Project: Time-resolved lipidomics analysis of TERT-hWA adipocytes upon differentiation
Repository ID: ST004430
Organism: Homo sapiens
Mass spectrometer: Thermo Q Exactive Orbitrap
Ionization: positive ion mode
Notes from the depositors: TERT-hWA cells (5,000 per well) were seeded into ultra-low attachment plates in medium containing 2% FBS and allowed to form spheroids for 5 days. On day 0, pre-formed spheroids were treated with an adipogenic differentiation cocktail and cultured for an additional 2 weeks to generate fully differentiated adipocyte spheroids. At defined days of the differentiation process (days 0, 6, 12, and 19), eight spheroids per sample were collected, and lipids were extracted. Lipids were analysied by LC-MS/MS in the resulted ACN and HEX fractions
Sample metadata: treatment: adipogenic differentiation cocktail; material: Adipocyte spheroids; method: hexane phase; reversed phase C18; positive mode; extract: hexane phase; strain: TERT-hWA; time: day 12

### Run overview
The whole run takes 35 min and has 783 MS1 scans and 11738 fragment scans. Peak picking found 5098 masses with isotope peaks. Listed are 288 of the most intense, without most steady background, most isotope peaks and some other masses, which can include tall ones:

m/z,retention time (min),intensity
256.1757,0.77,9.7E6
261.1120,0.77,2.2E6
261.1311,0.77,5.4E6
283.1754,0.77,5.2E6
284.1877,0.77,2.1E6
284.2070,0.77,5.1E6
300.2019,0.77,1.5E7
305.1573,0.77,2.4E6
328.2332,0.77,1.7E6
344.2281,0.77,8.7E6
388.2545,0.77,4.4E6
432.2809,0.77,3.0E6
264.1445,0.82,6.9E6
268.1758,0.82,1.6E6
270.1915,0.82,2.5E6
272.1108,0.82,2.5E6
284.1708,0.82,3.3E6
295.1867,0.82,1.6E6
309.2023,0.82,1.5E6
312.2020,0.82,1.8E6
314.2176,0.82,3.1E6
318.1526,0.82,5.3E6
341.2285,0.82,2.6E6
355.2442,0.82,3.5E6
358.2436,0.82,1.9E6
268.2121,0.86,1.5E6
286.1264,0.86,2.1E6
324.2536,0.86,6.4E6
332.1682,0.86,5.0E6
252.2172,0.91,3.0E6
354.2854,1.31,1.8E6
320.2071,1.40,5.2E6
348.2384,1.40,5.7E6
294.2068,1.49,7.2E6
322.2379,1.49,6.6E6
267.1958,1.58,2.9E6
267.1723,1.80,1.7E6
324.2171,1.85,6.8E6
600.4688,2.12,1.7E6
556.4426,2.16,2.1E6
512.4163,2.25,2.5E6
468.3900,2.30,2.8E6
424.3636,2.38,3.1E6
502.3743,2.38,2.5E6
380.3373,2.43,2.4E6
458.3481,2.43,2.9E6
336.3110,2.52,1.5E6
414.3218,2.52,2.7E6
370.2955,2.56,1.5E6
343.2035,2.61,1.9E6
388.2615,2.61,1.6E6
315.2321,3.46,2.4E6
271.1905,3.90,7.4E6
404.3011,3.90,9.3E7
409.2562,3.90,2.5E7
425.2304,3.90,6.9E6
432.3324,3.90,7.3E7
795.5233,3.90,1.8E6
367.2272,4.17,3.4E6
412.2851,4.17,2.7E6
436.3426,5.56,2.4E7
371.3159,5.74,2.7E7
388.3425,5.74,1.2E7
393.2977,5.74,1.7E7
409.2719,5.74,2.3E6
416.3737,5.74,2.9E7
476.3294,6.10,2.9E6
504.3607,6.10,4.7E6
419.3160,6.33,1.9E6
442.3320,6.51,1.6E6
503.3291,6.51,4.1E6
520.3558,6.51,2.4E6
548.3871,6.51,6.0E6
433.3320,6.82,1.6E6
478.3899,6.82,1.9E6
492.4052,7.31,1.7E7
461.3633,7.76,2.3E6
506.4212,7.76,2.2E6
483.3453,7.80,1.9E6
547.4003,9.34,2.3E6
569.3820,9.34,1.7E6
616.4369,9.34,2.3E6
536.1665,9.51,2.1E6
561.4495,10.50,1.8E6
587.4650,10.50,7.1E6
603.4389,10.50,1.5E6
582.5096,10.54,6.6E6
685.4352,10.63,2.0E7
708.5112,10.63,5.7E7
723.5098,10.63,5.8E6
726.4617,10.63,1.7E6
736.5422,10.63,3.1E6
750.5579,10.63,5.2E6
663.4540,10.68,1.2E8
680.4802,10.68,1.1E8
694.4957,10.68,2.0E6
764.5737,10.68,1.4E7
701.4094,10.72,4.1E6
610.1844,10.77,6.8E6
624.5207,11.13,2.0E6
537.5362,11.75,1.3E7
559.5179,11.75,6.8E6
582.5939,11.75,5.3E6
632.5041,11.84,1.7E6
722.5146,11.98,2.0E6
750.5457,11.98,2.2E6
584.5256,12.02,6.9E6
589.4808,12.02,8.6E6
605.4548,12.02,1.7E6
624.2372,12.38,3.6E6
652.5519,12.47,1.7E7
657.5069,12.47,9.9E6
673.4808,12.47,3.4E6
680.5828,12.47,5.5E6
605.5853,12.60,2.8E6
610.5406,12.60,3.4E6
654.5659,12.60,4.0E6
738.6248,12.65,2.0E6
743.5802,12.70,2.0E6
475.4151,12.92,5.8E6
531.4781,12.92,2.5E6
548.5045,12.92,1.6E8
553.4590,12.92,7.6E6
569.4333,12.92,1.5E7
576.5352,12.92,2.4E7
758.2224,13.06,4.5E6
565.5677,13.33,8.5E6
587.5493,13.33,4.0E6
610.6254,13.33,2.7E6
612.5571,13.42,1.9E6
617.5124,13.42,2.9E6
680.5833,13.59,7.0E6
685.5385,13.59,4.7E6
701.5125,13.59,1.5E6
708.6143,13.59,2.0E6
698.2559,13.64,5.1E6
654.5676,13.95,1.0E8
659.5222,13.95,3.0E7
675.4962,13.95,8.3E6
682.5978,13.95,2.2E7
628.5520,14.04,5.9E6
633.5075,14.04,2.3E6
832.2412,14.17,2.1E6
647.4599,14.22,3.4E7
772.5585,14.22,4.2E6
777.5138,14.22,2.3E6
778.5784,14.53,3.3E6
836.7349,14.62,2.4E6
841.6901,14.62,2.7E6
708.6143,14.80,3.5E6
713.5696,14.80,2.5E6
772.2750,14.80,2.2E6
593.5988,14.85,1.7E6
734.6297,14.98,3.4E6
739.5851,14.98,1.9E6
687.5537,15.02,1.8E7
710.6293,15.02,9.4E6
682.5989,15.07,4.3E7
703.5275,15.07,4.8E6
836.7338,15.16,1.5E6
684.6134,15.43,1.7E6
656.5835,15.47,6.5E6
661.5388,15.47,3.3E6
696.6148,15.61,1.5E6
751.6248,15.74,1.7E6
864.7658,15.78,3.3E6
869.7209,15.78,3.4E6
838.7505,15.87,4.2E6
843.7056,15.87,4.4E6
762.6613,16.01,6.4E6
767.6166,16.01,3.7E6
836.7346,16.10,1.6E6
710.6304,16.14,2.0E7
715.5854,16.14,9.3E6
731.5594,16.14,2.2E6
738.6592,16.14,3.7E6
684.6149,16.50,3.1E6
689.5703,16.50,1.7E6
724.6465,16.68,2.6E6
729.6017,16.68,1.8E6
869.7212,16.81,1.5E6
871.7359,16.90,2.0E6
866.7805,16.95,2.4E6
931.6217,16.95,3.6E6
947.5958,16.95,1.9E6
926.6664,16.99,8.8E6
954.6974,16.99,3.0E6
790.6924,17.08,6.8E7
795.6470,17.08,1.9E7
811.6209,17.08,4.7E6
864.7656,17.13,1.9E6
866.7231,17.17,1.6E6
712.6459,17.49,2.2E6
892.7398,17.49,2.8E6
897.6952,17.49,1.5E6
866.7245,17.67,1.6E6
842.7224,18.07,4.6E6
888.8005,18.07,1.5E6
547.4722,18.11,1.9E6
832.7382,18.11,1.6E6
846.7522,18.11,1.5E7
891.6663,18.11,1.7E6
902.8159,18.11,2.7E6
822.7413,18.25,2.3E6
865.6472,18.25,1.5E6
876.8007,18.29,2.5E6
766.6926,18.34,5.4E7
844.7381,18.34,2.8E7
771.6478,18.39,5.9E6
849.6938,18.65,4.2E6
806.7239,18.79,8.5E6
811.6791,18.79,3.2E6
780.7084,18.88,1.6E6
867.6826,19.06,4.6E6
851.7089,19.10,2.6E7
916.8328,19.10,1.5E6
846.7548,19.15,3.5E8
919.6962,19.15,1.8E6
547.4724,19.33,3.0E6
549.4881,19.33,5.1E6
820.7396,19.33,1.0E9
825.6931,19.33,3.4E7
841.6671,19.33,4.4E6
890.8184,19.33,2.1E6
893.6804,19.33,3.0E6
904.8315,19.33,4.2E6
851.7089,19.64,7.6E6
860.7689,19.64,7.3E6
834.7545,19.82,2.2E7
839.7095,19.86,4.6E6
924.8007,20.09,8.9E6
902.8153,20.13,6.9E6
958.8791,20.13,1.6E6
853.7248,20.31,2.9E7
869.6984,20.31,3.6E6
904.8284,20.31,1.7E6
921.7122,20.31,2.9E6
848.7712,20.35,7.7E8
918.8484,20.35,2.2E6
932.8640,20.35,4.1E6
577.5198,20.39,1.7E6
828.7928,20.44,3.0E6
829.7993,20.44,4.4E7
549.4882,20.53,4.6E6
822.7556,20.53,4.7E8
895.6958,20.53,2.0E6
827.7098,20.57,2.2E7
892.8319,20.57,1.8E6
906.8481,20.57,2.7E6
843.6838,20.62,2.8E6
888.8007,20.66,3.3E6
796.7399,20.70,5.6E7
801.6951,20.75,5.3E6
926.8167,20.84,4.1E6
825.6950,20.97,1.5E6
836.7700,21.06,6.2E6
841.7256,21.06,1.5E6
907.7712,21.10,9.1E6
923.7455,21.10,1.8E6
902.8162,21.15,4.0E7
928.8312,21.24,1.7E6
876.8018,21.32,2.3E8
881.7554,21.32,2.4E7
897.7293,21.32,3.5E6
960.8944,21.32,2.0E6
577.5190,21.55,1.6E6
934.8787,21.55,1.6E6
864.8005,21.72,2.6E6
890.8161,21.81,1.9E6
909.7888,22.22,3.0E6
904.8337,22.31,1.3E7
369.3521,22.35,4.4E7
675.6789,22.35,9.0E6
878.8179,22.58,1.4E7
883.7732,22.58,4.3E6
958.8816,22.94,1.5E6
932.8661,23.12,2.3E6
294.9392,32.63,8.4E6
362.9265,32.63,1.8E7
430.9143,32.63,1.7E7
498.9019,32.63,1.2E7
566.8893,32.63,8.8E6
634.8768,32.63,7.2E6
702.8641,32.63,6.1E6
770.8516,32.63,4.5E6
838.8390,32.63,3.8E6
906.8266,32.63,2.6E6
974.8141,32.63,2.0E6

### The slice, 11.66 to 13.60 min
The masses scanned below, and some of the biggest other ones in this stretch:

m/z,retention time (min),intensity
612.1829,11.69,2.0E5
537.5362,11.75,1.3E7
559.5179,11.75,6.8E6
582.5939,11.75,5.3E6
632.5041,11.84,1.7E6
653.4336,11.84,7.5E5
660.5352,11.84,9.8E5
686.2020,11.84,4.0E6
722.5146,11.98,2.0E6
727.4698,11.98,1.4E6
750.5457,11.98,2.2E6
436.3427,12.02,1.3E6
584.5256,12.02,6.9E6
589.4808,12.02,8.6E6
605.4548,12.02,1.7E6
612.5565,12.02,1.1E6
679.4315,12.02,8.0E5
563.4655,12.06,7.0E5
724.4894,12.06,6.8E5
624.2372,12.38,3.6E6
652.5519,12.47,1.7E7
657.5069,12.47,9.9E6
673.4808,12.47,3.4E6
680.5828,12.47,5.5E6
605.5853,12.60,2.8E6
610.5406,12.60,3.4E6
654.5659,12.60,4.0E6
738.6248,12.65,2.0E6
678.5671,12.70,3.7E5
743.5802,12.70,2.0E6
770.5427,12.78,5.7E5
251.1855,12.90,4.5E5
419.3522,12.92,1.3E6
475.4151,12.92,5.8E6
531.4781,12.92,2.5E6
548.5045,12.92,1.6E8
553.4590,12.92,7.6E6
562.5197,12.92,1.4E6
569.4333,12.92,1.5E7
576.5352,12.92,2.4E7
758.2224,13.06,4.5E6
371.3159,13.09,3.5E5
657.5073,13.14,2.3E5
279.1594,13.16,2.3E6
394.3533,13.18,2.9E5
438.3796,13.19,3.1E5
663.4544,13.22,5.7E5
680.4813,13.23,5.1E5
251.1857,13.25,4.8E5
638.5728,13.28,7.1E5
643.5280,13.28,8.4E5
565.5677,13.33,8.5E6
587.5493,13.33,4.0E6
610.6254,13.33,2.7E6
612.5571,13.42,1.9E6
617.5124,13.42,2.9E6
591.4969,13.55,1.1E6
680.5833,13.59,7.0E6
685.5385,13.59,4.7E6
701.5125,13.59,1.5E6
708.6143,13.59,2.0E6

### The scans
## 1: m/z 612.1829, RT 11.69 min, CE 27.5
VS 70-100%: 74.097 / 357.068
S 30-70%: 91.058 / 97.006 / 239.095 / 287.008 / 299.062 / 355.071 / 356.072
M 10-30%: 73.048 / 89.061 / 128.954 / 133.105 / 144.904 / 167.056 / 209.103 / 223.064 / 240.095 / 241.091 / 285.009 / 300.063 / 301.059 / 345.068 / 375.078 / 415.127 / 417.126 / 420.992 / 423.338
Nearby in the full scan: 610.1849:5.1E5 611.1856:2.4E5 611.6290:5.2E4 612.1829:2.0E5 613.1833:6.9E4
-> Small ions: 89.061 C4H9O2+, 74.097 C4H12N+. No confident formula. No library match.

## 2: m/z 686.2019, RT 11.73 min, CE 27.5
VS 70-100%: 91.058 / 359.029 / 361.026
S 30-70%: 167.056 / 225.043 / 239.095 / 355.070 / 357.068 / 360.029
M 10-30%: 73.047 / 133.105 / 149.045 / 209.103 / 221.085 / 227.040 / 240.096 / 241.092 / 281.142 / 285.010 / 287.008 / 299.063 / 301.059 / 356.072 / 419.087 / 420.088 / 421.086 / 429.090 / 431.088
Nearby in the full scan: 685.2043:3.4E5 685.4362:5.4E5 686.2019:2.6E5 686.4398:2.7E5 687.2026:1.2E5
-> Small ions: 149.045 C5H9O5+. No confident formula. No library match. The spectrum may be mixed.

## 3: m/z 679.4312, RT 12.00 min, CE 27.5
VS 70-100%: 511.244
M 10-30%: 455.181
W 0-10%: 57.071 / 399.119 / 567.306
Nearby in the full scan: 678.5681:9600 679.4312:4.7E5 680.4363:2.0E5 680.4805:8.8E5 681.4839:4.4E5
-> Ranked ion formulas (unconfirmed): C52H55+ 0.19. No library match.

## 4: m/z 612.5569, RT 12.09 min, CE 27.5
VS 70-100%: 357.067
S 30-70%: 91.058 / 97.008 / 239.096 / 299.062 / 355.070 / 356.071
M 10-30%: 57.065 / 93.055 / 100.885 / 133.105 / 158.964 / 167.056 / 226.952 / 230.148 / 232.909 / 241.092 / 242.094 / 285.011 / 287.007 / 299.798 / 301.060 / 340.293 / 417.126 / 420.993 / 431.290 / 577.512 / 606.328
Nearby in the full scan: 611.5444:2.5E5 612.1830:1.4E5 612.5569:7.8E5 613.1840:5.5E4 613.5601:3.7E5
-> Best ion formula, uncertain: C37H74NO5+. Some main peaks are unassigned, so the spectrum may be mixed.

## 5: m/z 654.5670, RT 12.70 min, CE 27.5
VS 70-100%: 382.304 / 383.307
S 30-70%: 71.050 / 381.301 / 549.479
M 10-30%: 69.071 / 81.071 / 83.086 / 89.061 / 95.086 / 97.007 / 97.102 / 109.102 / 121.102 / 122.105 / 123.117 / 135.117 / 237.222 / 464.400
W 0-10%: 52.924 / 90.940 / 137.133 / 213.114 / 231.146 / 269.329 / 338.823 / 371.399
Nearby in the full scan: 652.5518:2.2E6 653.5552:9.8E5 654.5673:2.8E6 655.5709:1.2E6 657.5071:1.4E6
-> Best ion formula, uncertain: C39H76NO6+.
Peak assignments:
69.071 = C5H9+
71.050 = C4H7O+
81.071 = C6H9+
83.086 = C6H11+
95.086 = C7H11+
97.102 = C7H13+
109.102 = C8H13+
121.102 = C9H13+
123.117 = C9H15+
135.117 = C10H15+
137.133 = C10H17+
237.222 = C16H29O+
381.301 = C23H41O4+
549.479 = C34H63NO4+•

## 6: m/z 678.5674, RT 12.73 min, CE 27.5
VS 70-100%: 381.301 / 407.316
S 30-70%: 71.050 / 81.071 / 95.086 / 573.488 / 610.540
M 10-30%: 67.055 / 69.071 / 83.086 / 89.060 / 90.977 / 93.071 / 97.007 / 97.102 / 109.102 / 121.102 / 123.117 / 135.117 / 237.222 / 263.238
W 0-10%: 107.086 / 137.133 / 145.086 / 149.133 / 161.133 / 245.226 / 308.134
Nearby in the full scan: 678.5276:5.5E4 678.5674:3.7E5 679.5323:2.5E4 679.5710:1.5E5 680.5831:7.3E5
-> Best ion formula, uncertain: C41H76NO6+.
Peak assignments:
67.055 = C5H7+
69.071 = C5H9+
71.050 = C4H7O+
81.071 = C6H9+
83.086 = C6H11+
93.071 = C7H9+
95.086 = C7H11+
97.102 = C7H13+
107.086 = C8H11+
109.102 = C8H13+
121.102 = C9H13+
123.117 = C9H15+
135.117 = C10H15+
137.133 = C10H17+
145.086 = C7H13O3+
149.133 = C11H17+
161.133 = C12H17+
237.222 = C16H29O+
245.226 = C18H29+
263.238 = C18H31O+
381.301 = C23H41O4+
407.316 = C25H43O4+
573.488 = C37H65O4+

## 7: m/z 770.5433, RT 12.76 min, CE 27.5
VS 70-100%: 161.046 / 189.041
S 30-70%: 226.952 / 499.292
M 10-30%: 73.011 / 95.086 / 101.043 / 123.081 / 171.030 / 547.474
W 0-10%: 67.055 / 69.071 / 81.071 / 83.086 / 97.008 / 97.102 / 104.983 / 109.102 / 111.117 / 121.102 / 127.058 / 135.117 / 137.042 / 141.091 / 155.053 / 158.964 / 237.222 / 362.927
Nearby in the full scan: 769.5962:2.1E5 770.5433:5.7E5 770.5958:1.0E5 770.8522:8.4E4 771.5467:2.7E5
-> Small ions: 171.030 C7H7O5+, 135.117 C10H15+, 123.081 C8H11O+, 121.102 C9H13+, 97.102 C7H13+, 95.086 C7H11+, 83.086 C6H11+, 81.071 C6H9+, 69.071 C5H9+, 67.055 C5H7+. No confident formula. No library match.

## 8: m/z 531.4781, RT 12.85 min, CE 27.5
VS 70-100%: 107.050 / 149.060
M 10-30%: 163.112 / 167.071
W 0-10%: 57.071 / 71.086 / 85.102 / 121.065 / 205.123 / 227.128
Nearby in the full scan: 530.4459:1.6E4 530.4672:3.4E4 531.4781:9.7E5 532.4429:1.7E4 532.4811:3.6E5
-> [M+H]+ of C35H62O3; probably Irganox 1076, CCCCCCCCCCCCCCCCCCOC(=O)CCc1cc(C(C)(C)C)c(O)c(C(C)(C)C)c1 or a near isomer.
Peak assignments:
57.071 = C4H9+
71.086 = C5H11+
85.102 = C6H13+
107.050 = C7H7O+
149.060 = C9H9O2+
163.112 = C11H15O+
167.071 = C9H11O3+

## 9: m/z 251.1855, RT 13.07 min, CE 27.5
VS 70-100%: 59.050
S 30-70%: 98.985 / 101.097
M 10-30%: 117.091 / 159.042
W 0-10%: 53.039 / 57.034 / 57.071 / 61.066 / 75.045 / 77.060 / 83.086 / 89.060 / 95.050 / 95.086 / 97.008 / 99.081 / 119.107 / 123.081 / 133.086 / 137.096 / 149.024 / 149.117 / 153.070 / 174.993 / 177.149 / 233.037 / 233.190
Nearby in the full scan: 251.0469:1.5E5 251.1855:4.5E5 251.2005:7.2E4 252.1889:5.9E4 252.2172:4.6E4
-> C12H27O5+; most likely C12H26O5 as [M+H]+. No structure assigned.
Structure candidates for C12H26O5 [M+H]+, most likely first:
Tetrapropylene glycol, CC(O)COC(C)COC(C)COC(C)CO: 0.31
1-[2-[2-(2-hydroxypropoxy)propoxy]propoxy]propan-2-ol, CC(O)COCC(C)OCC(C)OCC(C)O: 0.06
3-[3-[3-(3-hydroxypropoxy)propoxy]propoxy]propan-1-ol, OCCCOCCCOCCCOCCCO: 0.05
CC(O)COC(C)COCC(C)OCC(C)O: 0.03
something else: 0.55
Peak assignments:
57.034 = C3H5O+
59.050 = C3H7O+
83.086 = C6H11+
89.060 = C4H9O2+
95.050 = C6H7O+
101.097 = C6H13O+
117.091 = C6H13O2+

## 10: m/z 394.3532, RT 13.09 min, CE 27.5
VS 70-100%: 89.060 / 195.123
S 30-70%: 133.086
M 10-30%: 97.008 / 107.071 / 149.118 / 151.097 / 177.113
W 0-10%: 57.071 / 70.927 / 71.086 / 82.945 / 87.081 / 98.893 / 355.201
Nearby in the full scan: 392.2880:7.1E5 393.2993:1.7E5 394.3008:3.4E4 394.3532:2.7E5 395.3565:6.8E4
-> C21H48NO5+; most likely C21H44O5 as [M+NH4]+. No structure assigned.
Structure candidates for C21H44O5 [M+NH4]+, most likely first:
2-[2-[2-(2-tridecoxyethoxy)ethoxy]ethoxy]ethanol, CCCCCCCCCCCCCOCCOCCOCCOCCO: 0.13
2-[2-[2-(2-tridecan-7-yloxyethoxy)ethoxy]ethoxy]ethanol, CCCCCCC(CCCCCC)OCCOCCOCCOCCO: 0.06
CCCCCCCCCCCC(C)OCCOCCOCCOCCO (in silico): 0.04
something else: 0.77
Peak assignments:
57.071 = C4H9+
71.086 = C5H11+
87.081 = C5H11O+
107.071 = C4H11O3+
149.118 = C7H17O3+
151.097 = C6H15O4+
195.123 = C8H19O5+

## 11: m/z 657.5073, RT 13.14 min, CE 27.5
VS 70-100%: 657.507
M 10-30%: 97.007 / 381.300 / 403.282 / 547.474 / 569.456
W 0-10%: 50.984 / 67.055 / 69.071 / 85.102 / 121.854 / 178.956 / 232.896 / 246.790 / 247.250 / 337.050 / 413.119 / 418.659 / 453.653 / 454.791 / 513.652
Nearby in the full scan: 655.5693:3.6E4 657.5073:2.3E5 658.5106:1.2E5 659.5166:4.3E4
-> Best ion formula, uncertain: C39H70NaO6+. This scan alone may not settle the call.
Peak assignments:
50.984 = CNaO+
67.055 = C5H7+
69.071 = C5H9+
85.102 = C6H13+
403.282 = C23H40NaO4+
569.456 = C35H62NaO4+ (C4H8O2 lost)
657.507 = C39H70NaO6+ (precursor)

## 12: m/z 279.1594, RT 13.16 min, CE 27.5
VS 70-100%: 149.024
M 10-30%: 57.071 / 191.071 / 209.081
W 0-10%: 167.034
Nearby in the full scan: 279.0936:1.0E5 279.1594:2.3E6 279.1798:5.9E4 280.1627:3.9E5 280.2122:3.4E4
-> C16H23O4+; most likely C16H22O4 as [M+H]+. No structure assigned. Class: Benzene and substituted derivatives.
Structure candidates for C16H22O4 [M+H]+, most likely first:
2-O-pentan-2-yl 1-O-propyl benzene-1,2-dicarboxylate, CCCOC(=O)c1ccccc1C(=O)OC(C)CCC: 0.06
Dibutyl phthalate, CCCCOC(=O)c1ccccc1C(=O)OCCCC: 0.04
Diisobutyl phthalate, CC(C)COC(=O)c1ccccc1C(=O)OCC(C)C: 0.03
something else: 0.87
Peak assignments:
57.071 = C4H9+
149.024 = C8H5O3+
167.034 = C8H7O4+
191.071 = C11H11O3+ (C5H12O lost)
209.081 = C11H13O4+ (C5H10 lost)

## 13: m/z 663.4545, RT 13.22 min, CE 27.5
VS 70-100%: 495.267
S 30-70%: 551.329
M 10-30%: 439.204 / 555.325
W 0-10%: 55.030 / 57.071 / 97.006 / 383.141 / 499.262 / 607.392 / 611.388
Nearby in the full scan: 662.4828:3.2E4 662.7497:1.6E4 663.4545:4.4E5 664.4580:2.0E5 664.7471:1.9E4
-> Level 2: Tris(2,4-di-tert-butylphenyl)phosphate | C42H63O4P | [M+H]+ | CC(C)(C)c1ccc(OP(=O)(Oc2ccc(C(C)(C)C)cc2C(C)(C)C)Oc2ccc(C(C)(C)C)cc2C(C)(C)C)c(C(C)(C)C)c1.
Peak assignments:
383.141 = C22H24O4P+
439.204 = C26H32O4P+
495.267 = C30H40O4P+
551.329 = C34H48O4P+
607.392 = C38H56O4P+ (C4H8 lost)

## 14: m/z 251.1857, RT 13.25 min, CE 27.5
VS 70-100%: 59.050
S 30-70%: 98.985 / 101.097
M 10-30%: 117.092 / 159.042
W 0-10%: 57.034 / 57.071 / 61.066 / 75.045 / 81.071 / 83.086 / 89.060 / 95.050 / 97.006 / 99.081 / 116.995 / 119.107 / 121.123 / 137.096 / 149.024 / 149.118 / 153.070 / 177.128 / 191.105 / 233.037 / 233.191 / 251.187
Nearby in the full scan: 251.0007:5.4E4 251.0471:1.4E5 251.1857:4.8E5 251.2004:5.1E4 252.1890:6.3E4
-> C12H27O5+; most likely C12H26O5 as [M+H]+. No structure assigned.
Structure candidates for C12H26O5 [M+H]+, most likely first:
Tetrapropylene glycol, CC(O)COC(C)COC(C)COC(C)CO: 0.31
1-[2-[2-(2-hydroxypropoxy)propoxy]propoxy]propan-2-ol, CC(O)COCC(C)OCC(C)OCC(C)O: 0.06
3-[3-[3-(3-hydroxypropoxy)propoxy]propoxy]propan-1-ol, OCCCOCCCOCCCOCCCO: 0.05
CC(O)COC(C)COCC(C)OCC(C)O: 0.03
something else: 0.55
Peak assignments:
57.034 = C3H5O+
59.050 = C3H7O+
75.045 = C3H7O2+
83.086 = C6H11+
89.060 = C4H9O2+
101.097 = C6H13O+
117.092 = C6H13O2+
251.187 = C12H27O5+ (precursor)

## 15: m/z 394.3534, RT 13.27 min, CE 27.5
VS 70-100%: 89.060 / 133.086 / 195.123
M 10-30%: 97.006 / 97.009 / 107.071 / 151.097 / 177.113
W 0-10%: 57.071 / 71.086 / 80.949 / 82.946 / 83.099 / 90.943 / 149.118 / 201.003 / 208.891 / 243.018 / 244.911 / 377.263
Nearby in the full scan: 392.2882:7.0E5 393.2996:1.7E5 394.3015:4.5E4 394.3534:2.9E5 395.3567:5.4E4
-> C21H48NO5+; most likely C21H44O5 as [M+NH4]+. No structure assigned. Class: Organooxygen compounds.
Structure candidates for C21H44O5 [M+NH4]+, most likely first:
2-[2-[2-(2-tridecoxyethoxy)ethoxy]ethoxy]ethanol, CCCCCCCCCCCCCOCCOCCOCCOCCO: 0.13
2-[2-[2-(2-tridecan-7-yloxyethoxy)ethoxy]ethoxy]ethanol, CCCCCCC(CCCCCC)OCCOCCOCCOCCO: 0.06
CCCCCCCCCCCC(C)OCCOCCOCCOCCO (in silico): 0.04
something else: 0.77
Peak assignments:
57.071 = C4H9+
71.086 = C5H11+
107.071 = C4H11O3+
149.118 = C7H17O3+
151.097 = C6H15O4+
195.123 = C8H19O5+

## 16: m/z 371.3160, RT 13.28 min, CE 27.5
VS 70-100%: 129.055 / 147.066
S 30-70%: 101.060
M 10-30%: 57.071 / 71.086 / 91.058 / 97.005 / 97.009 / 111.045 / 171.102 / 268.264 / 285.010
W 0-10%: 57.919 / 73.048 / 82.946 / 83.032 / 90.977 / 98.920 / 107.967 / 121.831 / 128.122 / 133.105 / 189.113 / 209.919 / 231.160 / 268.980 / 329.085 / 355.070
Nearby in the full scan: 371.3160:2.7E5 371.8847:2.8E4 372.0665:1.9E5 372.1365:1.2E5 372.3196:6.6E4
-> [M+H]+ of C22H42O4. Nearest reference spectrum Di(2-ethylhexyl) adipate, CCCCC(CC)COC(=O)CCCCC(=O)OCC(CC)CCCC; the fit is partial, so an isomer is as likely.
Peak assignments:
57.071 = C4H9+
71.086 = C5H11+
101.060 = C5H9O2+
111.045 = C6H7O2+
129.055 = C6H9O3+
147.066 = C6H11O4+

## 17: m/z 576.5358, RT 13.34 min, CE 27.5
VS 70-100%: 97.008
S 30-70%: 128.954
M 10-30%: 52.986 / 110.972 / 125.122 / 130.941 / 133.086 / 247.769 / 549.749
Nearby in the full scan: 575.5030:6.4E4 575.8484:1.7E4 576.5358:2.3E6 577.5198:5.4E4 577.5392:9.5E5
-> Likely inorganic or metal-containing ion.

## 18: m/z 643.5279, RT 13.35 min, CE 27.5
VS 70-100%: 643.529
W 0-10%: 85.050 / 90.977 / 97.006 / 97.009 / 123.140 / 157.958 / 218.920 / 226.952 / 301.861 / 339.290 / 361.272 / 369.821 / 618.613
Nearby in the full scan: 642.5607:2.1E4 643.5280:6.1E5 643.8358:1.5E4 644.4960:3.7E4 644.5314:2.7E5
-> Ion formula C39H72NaO5+; adduct and structure open. This ion alone may not settle the call.

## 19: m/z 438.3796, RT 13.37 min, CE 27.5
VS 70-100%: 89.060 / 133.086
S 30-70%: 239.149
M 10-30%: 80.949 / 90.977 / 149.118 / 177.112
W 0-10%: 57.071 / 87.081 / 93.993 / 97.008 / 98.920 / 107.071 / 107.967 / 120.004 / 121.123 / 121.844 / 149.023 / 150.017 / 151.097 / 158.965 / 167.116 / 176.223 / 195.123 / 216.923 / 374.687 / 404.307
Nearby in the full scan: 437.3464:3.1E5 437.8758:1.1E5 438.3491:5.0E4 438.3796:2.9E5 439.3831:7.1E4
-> C23H52NO6+; most likely C23H48O6 as [M+NH4]+. No structure assigned.
Peak assignments:
57.071 = C4H9+
107.071 = C4H11O3+
149.118 = C7H17O3+
151.097 = C6H15O4+
195.123 = C8H19O5+
239.149 = C10H23O6+

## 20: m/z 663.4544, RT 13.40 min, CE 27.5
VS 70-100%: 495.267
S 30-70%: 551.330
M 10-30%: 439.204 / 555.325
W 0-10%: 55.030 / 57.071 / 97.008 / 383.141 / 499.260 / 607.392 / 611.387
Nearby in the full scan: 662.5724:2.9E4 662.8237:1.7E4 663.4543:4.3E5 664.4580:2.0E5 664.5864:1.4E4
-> [M+H]+, C42H63O4P, CC(C)(C)c1ccc(OP(=O)(Oc2ccc(C(C)(C)C)cc2C(C)(C)C)Oc2ccc(C(C)(C)C)cc2C(C)(C)C)c(C(C)(C)C)c1, Tris(2,4-di-tert-butylphenyl)phosphate [level 2].
Peak assignments:
439.204 = C26H32O4P+
495.267 = C30H40O4P+
551.330 = C34H48O4P+
607.392 = C38H56O4P+ (C4H8 lost)

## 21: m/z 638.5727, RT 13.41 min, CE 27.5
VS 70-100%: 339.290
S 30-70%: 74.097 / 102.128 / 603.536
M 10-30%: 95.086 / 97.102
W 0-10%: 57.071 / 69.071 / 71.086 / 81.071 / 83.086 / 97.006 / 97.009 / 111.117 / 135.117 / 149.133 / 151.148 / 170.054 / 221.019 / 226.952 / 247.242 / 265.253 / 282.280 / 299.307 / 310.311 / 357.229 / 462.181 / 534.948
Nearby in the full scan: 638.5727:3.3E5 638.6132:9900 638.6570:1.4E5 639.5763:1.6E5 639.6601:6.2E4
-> Ion formula C39H76NO5+; adduct and structure open.
Peak assignments:
57.071 = C4H9+
69.071 = C5H9+
71.086 = C5H11+
81.071 = C6H9+
83.086 = C6H11+
95.086 = C7H11+
97.102 = C7H13+
135.117 = C10H15+
149.133 = C11H17+
247.242 = C18H31+
265.253 = C18H33O+
282.280 = C18H36NO+
310.311 = C20H40NO+
339.290 = C21H39O3+
603.536 = C39H71O4+ (H2O + NH3 lost)

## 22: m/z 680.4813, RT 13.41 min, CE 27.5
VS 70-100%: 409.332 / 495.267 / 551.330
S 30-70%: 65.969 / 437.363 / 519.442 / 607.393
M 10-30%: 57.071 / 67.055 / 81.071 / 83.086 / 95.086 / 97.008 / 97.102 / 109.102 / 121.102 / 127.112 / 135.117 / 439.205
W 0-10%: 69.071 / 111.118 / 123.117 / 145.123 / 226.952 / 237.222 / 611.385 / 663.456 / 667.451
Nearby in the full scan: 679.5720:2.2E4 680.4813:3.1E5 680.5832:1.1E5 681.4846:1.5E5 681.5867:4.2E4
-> Ion formula C42H67NO4P+; adduct and structure open. This ion alone may not settle the call.
Peak assignments:
57.071 = C4H9+
67.055 = C5H7+
69.071 = C5H9+
81.071 = C6H9+
83.086 = C6H11+
95.086 = C7H11+
97.102 = C7H13+
109.102 = C8H13+
111.118 = C8H15+
121.102 = C9H13+
123.117 = C9H15+
127.112 = C8H15O+
135.117 = C10H15+
237.222 = C16H29O+
439.205 = C26H32O4P+
495.267 = C30H40O4P+
551.330 = C34H48O4P+
607.393 = C38H56O4P+ (C4H11N lost)
663.456 = C42H64O4P+ (NH3 lost)

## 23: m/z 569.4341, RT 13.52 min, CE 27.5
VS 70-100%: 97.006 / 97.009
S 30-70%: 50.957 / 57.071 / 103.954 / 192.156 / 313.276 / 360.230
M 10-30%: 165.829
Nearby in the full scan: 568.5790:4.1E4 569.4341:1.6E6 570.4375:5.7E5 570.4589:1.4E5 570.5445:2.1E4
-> This mass peaks at the same time as that of scan 8, and together they fit one molecule, C35H62O3, as [M+H]+ there and [M+K]+ here. The ion is then C35H62KO3+.

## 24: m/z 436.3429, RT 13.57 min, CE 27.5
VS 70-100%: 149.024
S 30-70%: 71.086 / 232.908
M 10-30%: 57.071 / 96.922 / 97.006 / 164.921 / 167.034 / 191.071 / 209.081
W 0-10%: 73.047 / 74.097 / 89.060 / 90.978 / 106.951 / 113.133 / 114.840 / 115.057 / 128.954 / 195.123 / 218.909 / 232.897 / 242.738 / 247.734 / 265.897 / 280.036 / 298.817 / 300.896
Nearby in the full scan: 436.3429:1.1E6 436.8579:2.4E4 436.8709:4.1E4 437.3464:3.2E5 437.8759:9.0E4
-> Tentatively Diisononyl phthalate, CC(C)CCCCCCOC(=O)c1ccccc1C(=O)OCCCCCCC(C)C or a related isomer (C26H42O4, [M+NH4]+).
Structure candidates for C26H42O4 [M+NH4]+, most likely first:
Diisononyl phthalate, CC(C)CCCCCCOC(=O)c1ccccc1C(=O)OCCCCCCC(C)C: 0.26
3-O-pentadecyl 1-O-propyl benzene-1,3-dicarboxylate, CCCCCCCCCCCCCCCOC(=O)c1cccc(C(=O)OCCC)c1: 0.03
Dinonyl phthalate, CCCCCCCCCOC(=O)c1ccccc1C(=O)OCCCCCCCCC: 0.03
Octyl decyl phthalate, CCCCCCCCCCOC(=O)c1ccccc1C(=O)OCCCCCCCC: 0.03
something else: 0.65
Peak assignments:
57.071 = C4H9+
71.086 = C5H11+
149.024 = C8H5O3+
167.034 = C8H7O4+
191.071 = C11H11O3+
209.081 = C11H13O4+

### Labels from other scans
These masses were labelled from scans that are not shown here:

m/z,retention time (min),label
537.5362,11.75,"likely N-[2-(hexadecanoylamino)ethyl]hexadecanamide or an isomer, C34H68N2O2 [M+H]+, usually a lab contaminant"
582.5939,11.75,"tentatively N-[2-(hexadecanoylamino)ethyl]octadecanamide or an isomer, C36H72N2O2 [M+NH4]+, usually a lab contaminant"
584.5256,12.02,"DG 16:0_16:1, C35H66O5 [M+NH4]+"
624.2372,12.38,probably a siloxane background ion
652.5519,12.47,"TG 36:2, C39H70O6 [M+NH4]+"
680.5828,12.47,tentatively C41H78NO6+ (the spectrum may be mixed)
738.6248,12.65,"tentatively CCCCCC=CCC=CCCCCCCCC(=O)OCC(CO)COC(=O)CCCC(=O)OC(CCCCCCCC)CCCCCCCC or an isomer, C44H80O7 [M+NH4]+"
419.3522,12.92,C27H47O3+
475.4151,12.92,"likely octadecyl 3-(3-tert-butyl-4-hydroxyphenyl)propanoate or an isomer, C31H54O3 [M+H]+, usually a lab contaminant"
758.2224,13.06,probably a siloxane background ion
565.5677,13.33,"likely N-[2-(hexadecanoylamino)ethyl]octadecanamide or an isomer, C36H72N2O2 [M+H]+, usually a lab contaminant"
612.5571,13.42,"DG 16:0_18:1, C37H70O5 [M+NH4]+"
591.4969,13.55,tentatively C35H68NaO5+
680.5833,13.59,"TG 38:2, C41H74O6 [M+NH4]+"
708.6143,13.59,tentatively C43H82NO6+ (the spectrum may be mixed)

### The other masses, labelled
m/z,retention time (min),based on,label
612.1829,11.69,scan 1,unassigned
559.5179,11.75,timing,"probably [M+Na]+ of the molecule that gives 537.5362 (likely N-[2-(hexadecanoylamino)ethyl]hexadecanamide or an isomer), usually a lab contaminant"
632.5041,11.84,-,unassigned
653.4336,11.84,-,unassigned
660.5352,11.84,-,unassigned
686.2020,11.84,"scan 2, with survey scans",probably an isotope peak of 684.2034
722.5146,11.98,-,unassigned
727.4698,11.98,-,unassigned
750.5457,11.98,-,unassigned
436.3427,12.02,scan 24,"tentatively Diisononyl phthalate or an isomer, C26H42O4 [M+NH4]+, usually a lab contaminant"
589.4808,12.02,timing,probably [M+Na]+ of the molecule that gives 584.5256 (DG 16:0_16:1)
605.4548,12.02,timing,probably [M+K]+ of the molecule that gives 584.5256 (DG 16:0_16:1)
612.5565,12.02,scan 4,tentatively C37H74NO5+ (the spectrum may be mixed)
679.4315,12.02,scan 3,unassigned
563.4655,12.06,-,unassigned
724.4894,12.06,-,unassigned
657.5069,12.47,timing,probably [M+Na]+ of the molecule that gives 652.5519 (TG 36:2)
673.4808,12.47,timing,probably [M+K]+ of the molecule that gives 652.5519 (TG 36:2)
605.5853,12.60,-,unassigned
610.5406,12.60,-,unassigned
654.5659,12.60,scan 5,tentatively C39H76NO6+
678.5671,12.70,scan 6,tentatively C41H76NO6+
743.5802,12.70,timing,probably [M+Na]+ of the molecule that gives 738.6248 (C44H80O7)
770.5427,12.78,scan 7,unassigned
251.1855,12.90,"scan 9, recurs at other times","probably C12H26O5 [M+H]+ (perhaps background, or a peak's tail)"
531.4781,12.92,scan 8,"likely Irganox 1076 or an isomer, C35H62O3 [M+H]+, usually a lab contaminant"
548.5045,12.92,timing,"probably [M+NH4]+ of the molecule that gives 531.4781 (likely Irganox 1076 or an isomer), usually a lab contaminant"
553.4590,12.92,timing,"probably [M+Na]+ of the molecule that gives 531.4781 (likely Irganox 1076 or an isomer), usually a lab contaminant"
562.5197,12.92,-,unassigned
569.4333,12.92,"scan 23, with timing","probably [M+K]+ of the molecule that gives 531.4781 (likely Irganox 1076 or an isomer), usually a lab contaminant"
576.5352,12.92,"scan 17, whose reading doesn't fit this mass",unassigned
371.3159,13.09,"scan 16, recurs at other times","tentatively Di(2-ethylhexyl) adipate or an isomer, C22H42O4 [M+H]+, usually a lab contaminant (perhaps background, or a peak's tail)"
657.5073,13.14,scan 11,tentatively C39H70NaO6+
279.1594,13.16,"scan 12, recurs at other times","probably C16H22O4 [M+H]+ (perhaps background, or a peak's tail)"
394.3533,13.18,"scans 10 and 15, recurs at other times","probably C21H44O5 [M+NH4]+ (perhaps background, or a peak's tail)"
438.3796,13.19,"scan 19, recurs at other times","probably C23H48O6 [M+NH4]+ (perhaps background, or a peak's tail)"
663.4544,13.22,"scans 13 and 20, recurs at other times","putatively Tris(2,4-di-tert-butylphenyl)phosphate, C42H63O4P [M+H]+, usually a lab contaminant (perhaps background, or a peak's tail)"
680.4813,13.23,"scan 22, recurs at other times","probably C42H67NO4P+ (perhaps background, or a peak's tail)"
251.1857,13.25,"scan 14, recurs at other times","probably C12H26O5 [M+H]+ (perhaps background, or a peak's tail)"
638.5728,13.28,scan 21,C39H76NO5+
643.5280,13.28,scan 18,probably C39H72NaO5+
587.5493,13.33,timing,"probably [M+Na]+ of the molecule that gives 565.5677 (likely N-[2-(hexadecanoylamino)ethyl]octadecanamide or an isomer), usually a lab contaminant"
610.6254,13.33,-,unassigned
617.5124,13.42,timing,probably [M+Na]+ of the molecule that gives 612.5571 (DG 16:0_18:1)
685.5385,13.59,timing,probably [M+Na]+ of the molecule that gives 680.5833 (TG 38:2)
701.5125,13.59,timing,probably [M+K]+ of the molecule that gives 680.5833 (TG 38:2)

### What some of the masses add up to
- At 11.75 min, 2 masses probably come from one molecule, likely N-[2-(hexadecanoylamino)ethyl]hexadecanamide or an isomer (C34H68N2O2), usually a lab contaminant: 537.5362 [M+H]+ and 559.5179 [M+Na]+.
- At 12.02 min, 3 masses probably come from one molecule, DG 16:0_16:1 (C35H66O5): 584.5256 [M+NH4]+, 589.4808 [M+Na]+ and 605.4548 [M+K]+.
- At 12.47 min, 3 masses probably come from one molecule, TG 36:2 (C39H70O6): 652.5519 [M+NH4]+, 657.5069 [M+Na]+ and 673.4808 [M+K]+.
- At 12.65 min, 2 masses probably come from one molecule, tentatively CCCCCC=CCC=CCCCCCCCC(=O)OCC(CO)COC(=O)CCCC(=O)OC(CCCCCCCC)CCCCCCCC or an isomer (C44H80O7): 738.6248 [M+NH4]+ and 743.5802 [M+Na]+.
- At 12.92 min, 4 masses probably come from one molecule, likely Irganox 1076 or an isomer (C35H62O3), usually a lab contaminant: 531.4781 [M+H]+, 553.4590 [M+Na]+, 548.5045 [M+NH4]+ and 569.4333 [M+K]+.
- At 13.33 min, 2 masses probably come from one molecule, likely N-[2-(hexadecanoylamino)ethyl]octadecanamide or an isomer (C36H72N2O2), usually a lab contaminant: 565.5677 [M+H]+ and 587.5493 [M+Na]+.
- At 13.42 min, 2 masses probably come from one molecule, DG 16:0_18:1 (C37H70O5): 612.5571 [M+NH4]+ and 617.5124 [M+Na]+.
- At 13.59 min, 3 masses probably come from one molecule, TG 38:2 (C41H74O6): 680.5833 [M+NH4]+, 685.5385 [M+Na]+ and 701.5125 [M+K]+.